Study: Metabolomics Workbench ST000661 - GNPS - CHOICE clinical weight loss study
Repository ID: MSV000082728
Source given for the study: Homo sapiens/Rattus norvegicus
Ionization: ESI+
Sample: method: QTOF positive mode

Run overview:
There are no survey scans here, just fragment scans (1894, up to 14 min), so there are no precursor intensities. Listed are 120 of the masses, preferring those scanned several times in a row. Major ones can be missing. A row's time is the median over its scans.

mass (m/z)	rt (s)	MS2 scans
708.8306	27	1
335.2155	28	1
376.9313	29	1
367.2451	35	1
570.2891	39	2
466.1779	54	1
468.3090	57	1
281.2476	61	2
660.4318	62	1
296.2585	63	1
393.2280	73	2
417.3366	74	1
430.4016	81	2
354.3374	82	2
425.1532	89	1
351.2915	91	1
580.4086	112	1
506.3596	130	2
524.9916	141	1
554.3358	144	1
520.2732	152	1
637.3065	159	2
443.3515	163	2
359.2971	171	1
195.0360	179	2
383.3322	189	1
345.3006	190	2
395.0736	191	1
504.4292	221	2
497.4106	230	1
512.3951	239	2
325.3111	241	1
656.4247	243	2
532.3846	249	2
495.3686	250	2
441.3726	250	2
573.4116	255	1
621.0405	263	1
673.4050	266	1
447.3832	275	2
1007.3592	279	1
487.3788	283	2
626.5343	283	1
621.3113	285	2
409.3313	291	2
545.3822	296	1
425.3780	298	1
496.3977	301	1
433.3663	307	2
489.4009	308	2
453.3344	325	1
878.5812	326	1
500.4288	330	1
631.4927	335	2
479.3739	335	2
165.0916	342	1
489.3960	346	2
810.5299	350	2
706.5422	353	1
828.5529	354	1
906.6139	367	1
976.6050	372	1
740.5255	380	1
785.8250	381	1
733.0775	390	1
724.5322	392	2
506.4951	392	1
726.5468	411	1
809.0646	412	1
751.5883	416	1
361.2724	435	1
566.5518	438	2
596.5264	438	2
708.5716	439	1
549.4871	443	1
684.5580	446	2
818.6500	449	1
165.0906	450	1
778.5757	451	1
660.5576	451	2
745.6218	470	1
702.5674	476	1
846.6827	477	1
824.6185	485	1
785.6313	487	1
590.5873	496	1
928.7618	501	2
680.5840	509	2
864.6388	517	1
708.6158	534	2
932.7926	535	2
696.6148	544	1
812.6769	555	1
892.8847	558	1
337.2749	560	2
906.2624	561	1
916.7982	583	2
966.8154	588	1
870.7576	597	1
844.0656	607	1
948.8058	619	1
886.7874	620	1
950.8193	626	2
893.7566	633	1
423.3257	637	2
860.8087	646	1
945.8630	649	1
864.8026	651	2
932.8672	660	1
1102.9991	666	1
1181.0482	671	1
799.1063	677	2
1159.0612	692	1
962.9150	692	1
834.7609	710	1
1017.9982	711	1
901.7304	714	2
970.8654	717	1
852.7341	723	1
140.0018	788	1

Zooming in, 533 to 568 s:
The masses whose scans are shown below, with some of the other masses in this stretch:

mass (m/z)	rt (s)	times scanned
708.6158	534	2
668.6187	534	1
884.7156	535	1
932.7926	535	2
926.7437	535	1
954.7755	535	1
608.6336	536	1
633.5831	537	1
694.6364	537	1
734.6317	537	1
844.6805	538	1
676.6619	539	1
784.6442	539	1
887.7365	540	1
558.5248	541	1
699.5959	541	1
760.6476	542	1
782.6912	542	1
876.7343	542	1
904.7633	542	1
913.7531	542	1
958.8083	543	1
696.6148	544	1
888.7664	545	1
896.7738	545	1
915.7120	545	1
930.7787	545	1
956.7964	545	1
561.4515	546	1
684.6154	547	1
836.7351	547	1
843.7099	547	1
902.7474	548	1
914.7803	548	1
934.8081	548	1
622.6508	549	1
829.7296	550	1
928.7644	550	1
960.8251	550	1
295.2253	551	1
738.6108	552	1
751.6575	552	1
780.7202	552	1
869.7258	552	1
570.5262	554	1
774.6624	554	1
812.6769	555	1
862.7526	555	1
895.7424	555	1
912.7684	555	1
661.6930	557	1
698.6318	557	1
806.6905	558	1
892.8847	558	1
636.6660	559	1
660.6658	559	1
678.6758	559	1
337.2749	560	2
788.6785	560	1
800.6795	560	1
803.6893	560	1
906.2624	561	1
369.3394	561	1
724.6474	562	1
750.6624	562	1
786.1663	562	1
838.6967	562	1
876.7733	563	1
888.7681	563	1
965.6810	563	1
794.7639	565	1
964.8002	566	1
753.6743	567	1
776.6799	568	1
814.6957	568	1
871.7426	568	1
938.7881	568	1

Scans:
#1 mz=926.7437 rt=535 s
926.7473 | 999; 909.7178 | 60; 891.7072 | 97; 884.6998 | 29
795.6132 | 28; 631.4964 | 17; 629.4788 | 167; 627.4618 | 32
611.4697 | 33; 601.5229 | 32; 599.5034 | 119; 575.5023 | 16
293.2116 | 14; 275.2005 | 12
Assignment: Best ion formula, uncertain: C57H100NO8+.

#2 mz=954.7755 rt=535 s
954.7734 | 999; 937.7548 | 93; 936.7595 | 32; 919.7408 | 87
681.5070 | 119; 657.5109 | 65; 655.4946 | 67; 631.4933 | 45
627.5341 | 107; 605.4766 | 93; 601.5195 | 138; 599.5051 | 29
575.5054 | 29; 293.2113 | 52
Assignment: Best ion formula, uncertain: C59H104NO8+. (p = 0.66)

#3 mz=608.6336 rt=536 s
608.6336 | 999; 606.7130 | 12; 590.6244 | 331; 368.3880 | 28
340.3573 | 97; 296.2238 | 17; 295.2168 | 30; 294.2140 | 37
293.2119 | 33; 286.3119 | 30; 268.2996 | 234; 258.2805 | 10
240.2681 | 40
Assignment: Assigned ions: 590.6244 C40H80NO+, 368.3880 C24H50NO+, 340.3573 C22H46NO+, 286.3119 C18H40NO+, 268.2996 C18H38N+, 240.2681 C16H34N+. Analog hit: Cer 40:0;O2 | [M+H]+ | delta -15.9949 | -O. 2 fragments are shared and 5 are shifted. So [M+H]+ of C40H81NO2. Most simply one oxygen fewer (a deoxy form), position undetermined. The formula is firmer than the structure.

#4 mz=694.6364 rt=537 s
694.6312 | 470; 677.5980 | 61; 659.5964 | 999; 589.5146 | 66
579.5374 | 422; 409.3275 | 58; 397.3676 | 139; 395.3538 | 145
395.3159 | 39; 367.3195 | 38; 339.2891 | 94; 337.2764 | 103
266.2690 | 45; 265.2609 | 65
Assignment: Likely formula C43H80O5 ([M+NH4]+, ion C43H84NO5+). (p = 0.94) Class: Glycerolipids.

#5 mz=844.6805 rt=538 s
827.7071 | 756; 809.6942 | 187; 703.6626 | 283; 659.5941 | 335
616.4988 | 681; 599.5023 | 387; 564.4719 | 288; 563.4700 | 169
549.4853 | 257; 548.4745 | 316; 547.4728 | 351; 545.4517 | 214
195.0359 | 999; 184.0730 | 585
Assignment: Best ion formula, uncertain: C48H95NO8P+. The call may need more than this one scan. (p = 0.70)

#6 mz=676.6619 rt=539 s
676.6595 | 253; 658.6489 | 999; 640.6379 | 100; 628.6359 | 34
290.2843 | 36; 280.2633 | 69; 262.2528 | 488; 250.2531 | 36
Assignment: Tentatively the lipid Cer 44:2;O2 (C44H85NO3, [M+H]+). (p = 0.59)

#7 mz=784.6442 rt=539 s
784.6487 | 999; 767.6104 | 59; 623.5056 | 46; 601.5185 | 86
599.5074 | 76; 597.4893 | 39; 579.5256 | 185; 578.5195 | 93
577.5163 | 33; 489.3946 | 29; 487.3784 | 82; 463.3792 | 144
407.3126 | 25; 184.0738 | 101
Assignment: Assigned ions: 601.5185 C39H69O4+, 599.5074 C39H67O4+, 487.3784 C31H51O4+, 463.3792 C29H51O4+. Precursor ion composition C49H86NO6+; no structure assigned.

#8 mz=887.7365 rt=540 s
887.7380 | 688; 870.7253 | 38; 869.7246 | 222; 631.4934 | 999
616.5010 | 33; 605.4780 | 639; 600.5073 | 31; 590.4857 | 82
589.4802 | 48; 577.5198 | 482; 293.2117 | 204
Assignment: Best ion formula, uncertain: C55H99O8+. Another ion of the same compound would help confirm this. (p = 0.83)

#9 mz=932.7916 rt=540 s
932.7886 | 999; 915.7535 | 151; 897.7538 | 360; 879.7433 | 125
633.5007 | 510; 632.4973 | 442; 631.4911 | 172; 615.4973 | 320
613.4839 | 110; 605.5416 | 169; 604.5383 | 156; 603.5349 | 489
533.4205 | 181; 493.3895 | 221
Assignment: Best ion formula, uncertain: C57H106NO8+. (p = 0.65)

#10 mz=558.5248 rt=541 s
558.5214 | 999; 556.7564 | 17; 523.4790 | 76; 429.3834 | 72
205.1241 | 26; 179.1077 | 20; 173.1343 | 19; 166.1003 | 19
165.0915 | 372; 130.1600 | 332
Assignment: Ranked ion formulas (unconfirmed): C37H68NO2+ 0.82. Top candidate: [M+H]+ of C37H67NO2. Under C37H68NO2+: fragment formulas: 205.1241 C13H17O2+, 179.1077 C11H15O2+, 165.0915 C10H13O2+, 130.1600 C8H20N+.

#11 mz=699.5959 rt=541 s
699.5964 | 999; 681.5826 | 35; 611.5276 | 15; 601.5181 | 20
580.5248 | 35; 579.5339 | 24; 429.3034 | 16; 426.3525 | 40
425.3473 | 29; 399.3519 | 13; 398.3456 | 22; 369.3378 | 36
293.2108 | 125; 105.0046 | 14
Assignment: Appears at about the same time as scan 4, and the two masses fit one molecule, C43H80O5, as [M+NH4]+ there and [M+Na]+ here. Going by this scan only: Likely inorganic or metal-containing ion. A better scan would help confirm this. (p = 0.78)

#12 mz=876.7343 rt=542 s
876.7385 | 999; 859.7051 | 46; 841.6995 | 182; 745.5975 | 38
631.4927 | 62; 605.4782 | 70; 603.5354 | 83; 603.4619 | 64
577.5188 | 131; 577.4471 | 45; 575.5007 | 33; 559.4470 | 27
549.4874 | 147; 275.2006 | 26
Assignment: Precursor loses NH3 to 859.7051, H2O + NH3 to 841.6995.

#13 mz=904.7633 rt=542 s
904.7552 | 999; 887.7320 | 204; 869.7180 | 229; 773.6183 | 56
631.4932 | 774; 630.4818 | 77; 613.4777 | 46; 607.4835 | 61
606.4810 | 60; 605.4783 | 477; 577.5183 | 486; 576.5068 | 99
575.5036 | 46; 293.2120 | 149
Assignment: Fragment formulas: 887.7320 C55H99O8+, 631.4932 C39H67O6+, 605.4783 C37H65O6+, 577.5183 C37H69O4+. Ion formula C55H102NO8+; adduct and structure open. (p = 0.99) Class: Glycerolipids.

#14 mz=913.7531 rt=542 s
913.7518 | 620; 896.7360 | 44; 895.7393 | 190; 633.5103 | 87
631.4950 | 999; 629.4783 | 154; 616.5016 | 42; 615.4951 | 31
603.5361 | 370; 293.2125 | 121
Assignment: Best ion formula, uncertain: C57H101O8+.

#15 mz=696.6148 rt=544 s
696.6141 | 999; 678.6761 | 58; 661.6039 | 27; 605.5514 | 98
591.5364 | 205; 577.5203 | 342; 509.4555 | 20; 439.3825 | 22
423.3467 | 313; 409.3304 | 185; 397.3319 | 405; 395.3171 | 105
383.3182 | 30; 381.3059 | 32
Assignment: Assigned ions: 577.5203 C37H69O4+, 397.3319 C24H45O4+. Likely formula C42H78O6 ([M+NH4]+, ion C42H82NO6+). (p = 0.90) Class: Glycerolipids.

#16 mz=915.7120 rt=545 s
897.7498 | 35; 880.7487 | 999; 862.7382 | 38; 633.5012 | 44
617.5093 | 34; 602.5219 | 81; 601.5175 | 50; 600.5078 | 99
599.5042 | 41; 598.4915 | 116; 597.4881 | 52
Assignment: Best ion formula, uncertain: C57H96NaO7+. Another ion of the same compound would help confirm this. Some main peaks are unassigned, so the spectrum may be mixed.

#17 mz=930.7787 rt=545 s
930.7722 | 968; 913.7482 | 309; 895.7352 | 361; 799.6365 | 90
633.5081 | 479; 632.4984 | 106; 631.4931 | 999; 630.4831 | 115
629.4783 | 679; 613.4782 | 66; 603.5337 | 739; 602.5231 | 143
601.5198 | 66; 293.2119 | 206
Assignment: Best ion formula, uncertain: C57H104NO8+.

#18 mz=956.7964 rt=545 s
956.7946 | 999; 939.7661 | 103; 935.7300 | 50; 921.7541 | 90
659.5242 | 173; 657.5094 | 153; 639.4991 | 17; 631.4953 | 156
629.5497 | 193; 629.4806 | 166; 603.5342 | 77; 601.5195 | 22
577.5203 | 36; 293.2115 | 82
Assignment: Best ion formula, uncertain: C57H107NNaO8+. Another ion of the same compound would help confirm this. (p = 0.67)

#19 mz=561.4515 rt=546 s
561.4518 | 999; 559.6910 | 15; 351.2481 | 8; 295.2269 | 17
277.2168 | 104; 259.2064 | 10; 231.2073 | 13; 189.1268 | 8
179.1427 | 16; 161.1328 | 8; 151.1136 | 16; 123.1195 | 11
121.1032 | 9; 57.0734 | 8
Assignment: By mass alone: 161.1328 C12H17+.

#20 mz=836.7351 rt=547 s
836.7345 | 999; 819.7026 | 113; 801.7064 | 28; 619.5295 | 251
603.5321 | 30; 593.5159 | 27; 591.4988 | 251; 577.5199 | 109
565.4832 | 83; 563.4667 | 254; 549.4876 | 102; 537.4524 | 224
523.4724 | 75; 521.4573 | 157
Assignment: Likely formula C51H94O7 ([M+NH4]+, ion C51H98NO7+). (p = 0.96) Class: Glycerolipids.

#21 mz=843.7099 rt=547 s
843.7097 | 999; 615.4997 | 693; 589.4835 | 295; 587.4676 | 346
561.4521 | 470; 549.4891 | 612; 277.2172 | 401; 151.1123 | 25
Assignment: Best ion formula, uncertain: C53H95O7+. Another ion of the same compound would help confirm this. (p = 0.59)

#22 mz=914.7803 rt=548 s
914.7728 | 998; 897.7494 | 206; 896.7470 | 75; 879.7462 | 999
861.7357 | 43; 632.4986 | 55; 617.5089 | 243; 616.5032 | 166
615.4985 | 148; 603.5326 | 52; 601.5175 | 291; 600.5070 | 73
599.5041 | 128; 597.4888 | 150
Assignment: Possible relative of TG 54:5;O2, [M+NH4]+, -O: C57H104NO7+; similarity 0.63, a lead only. Precursor loses NH3 to 897.7494, H2O + NH3 to 879.7462.

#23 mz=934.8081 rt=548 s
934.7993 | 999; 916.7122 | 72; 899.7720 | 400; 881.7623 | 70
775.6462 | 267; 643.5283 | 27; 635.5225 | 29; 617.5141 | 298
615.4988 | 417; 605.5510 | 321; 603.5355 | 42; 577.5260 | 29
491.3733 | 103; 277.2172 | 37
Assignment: Best ion formula, uncertain: C57H108NO8+. (p = 0.89)

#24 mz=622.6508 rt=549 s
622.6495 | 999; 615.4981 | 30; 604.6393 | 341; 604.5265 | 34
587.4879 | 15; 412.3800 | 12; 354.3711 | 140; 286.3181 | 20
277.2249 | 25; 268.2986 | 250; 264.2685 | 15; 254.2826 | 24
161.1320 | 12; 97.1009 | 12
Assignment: Likely formula C41H83NO2 ([M+H]+, ion C41H84NO2+). A better scan would help confirm this. (p = 0.86)

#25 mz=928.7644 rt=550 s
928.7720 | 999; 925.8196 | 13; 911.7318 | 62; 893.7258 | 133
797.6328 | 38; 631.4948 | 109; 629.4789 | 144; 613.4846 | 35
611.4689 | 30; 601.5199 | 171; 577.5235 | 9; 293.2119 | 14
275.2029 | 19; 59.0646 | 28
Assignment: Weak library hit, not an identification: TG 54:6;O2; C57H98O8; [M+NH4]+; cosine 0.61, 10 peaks. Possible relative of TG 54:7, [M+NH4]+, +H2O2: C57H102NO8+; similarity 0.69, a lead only. Precursor loses H2O + NH3 to 893.7258.

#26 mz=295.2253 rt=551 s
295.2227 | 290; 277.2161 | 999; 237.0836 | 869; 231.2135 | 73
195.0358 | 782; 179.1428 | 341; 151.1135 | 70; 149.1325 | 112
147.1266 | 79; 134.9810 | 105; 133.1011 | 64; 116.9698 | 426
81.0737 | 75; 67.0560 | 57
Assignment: By mass alone: 149.1325 C11H17+, 133.1011 C10H13+.

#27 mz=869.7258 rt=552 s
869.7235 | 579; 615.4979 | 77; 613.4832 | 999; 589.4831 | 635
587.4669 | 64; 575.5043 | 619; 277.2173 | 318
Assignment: Fragments: 613.4832 C39H65O5+, 589.4831 C37H65O5+, 575.5043 C37H67O4+, 277.2173 C18H29O2+. Best ion formula, uncertain: C55H97O7+.

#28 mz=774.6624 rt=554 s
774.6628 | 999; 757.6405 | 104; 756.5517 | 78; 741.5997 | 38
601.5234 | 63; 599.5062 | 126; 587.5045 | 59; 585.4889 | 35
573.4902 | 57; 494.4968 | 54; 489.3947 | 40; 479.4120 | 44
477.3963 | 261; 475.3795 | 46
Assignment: Ion formula C48H88NO6+; adduct and structure open. (p = 0.99) Class: Glycerolipids.

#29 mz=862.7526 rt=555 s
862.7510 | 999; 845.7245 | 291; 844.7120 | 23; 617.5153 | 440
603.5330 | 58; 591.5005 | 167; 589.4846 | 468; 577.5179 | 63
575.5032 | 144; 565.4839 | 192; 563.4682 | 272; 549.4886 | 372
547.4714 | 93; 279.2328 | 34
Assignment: Likely formula C53H96O7 ([M+NH4]+, ion C53H100NO7+). (p = 0.98) Class: Glycerolipids.

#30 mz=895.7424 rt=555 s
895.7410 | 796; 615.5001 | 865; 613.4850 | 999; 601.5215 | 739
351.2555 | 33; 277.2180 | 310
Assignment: Best ion formula, uncertain: C57H99O7+.

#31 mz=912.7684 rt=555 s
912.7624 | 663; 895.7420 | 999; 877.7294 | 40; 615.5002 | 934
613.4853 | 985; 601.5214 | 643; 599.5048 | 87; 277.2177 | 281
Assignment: Best ion formula, uncertain: C57H102NO7+.

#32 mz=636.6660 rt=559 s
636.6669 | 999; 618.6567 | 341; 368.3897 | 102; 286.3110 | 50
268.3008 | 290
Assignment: [M+H]+ of C42H85NO2; a weak lead is N-[(2S,3R)-3-hydroxyoctadecan-2-yl]tetracosanamide, CCCCCCCCCCCCCCCCCCCCCCCC(=O)NC(C)C(O)CCCCCCCCCCCCCCC or something close to it. (p = 0.53)

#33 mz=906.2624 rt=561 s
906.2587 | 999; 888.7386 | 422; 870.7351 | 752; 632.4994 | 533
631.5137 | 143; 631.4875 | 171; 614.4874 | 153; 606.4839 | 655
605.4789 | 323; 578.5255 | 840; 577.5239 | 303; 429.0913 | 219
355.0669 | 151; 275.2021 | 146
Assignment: Likely siloxane background ion. A better scan would help confirm this. (p = 0.93)

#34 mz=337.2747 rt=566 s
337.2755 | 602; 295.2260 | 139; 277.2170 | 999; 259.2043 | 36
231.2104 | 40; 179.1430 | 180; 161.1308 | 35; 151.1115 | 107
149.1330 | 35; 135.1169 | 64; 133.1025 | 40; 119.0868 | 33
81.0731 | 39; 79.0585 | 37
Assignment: Probably FA 21:3;O, C21H36O3, as [M+H]+. (p = 0.79)

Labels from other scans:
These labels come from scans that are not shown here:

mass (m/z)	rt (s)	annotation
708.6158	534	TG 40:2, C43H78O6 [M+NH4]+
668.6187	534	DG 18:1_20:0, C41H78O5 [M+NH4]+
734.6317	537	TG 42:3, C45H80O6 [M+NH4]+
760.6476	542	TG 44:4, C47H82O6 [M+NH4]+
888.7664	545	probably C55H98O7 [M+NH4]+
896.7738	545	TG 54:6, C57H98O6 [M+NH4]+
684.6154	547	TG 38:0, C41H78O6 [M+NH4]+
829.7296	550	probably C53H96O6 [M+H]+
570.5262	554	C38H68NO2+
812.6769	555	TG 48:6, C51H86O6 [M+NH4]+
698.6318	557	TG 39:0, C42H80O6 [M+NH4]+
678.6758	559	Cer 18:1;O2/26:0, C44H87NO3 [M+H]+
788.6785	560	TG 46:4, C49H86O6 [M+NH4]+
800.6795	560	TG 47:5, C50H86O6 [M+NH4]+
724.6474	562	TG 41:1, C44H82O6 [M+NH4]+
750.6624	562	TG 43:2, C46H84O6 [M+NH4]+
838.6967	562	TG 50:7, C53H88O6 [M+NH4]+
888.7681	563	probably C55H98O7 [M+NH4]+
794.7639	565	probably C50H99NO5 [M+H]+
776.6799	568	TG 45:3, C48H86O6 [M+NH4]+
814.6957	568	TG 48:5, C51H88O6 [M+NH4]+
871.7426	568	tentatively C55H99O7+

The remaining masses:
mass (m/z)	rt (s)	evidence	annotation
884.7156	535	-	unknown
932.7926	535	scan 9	tentatively C57H106NO8+
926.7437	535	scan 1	tentatively C57H100NO8+
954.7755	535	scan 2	tentatively C59H104NO8+
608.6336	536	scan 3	probably C40H81NO2 [M+H]+
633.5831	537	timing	probably [M+H-H2O]+ of the molecule that gives 668.6187 (DG 18:1_20:0)
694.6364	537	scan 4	probably C43H80O5 [M+NH4]+
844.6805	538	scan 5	tentatively C48H95NO8P+
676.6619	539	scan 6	tentatively Cer 44:2;O2, C44H85NO3 [M+H]+
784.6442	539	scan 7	C49H86NO6+
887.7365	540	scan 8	tentatively C55H99O8+
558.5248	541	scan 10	unknown
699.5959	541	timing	probably [M+Na]+ of the molecule that gives 694.6364 (C43H80O5)
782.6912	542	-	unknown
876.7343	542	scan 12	unknown
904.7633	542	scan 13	C55H102NO8+
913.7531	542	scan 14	tentatively C57H101O8+
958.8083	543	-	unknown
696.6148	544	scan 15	probably C42H78O6 [M+NH4]+
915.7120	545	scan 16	tentatively C57H96NaO7+ (the spectrum may be mixed)
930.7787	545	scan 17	tentatively C57H104NO8+
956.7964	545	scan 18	tentatively C57H107NNaO8+
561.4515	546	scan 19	unknown
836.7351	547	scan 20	probably C51H94O7 [M+NH4]+
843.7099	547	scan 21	tentatively C53H95O7+
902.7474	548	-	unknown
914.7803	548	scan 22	unknown
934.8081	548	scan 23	tentatively C57H108NO8+
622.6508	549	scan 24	probably C41H83NO2 [M+H]+
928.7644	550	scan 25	unknown
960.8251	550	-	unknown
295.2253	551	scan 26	unknown
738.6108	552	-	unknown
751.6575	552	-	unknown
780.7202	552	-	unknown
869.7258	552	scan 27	tentatively C55H97O7+
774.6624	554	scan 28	C48H88NO6+
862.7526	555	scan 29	probably C53H96O7 [M+NH4]+
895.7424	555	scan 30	tentatively C57H99O7+
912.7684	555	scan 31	tentatively C57H102NO7+
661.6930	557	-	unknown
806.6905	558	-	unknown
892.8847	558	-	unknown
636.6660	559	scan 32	tentatively N-[(2S,3R)-3-hydroxyoctadecan-2-yl]tetracosanamide or an isomer, C42H85NO2 [M+H]+
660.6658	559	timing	probably [M+H-H2O]+ of the molecule that gives 678.6758 (Cer 18:1;O2/26:0)
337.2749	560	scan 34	likely FA 21:3;O, C21H36O3 [M+H]+
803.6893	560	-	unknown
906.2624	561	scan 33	probably a siloxane background ion
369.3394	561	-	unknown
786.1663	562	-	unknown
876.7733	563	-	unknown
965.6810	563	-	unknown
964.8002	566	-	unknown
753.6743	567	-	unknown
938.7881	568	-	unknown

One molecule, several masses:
- At 534 s, 2 masses probably come from one molecule, DG 18:1_20:0 (C41H78O5): 668.6187 [M+NH4]+ and 633.5831 [M+H-H2O]+.
- At 537 s, 2 masses probably come from one molecule, C43H80O5: 694.6364 [M+NH4]+ and 699.5959 [M+Na]+.
- At 559 s, 2 masses probably come from one molecule, Cer 18:1;O2/26:0 (C44H87NO3): 678.6758 [M+H]+ and 660.6658 [M+H-H2O]+.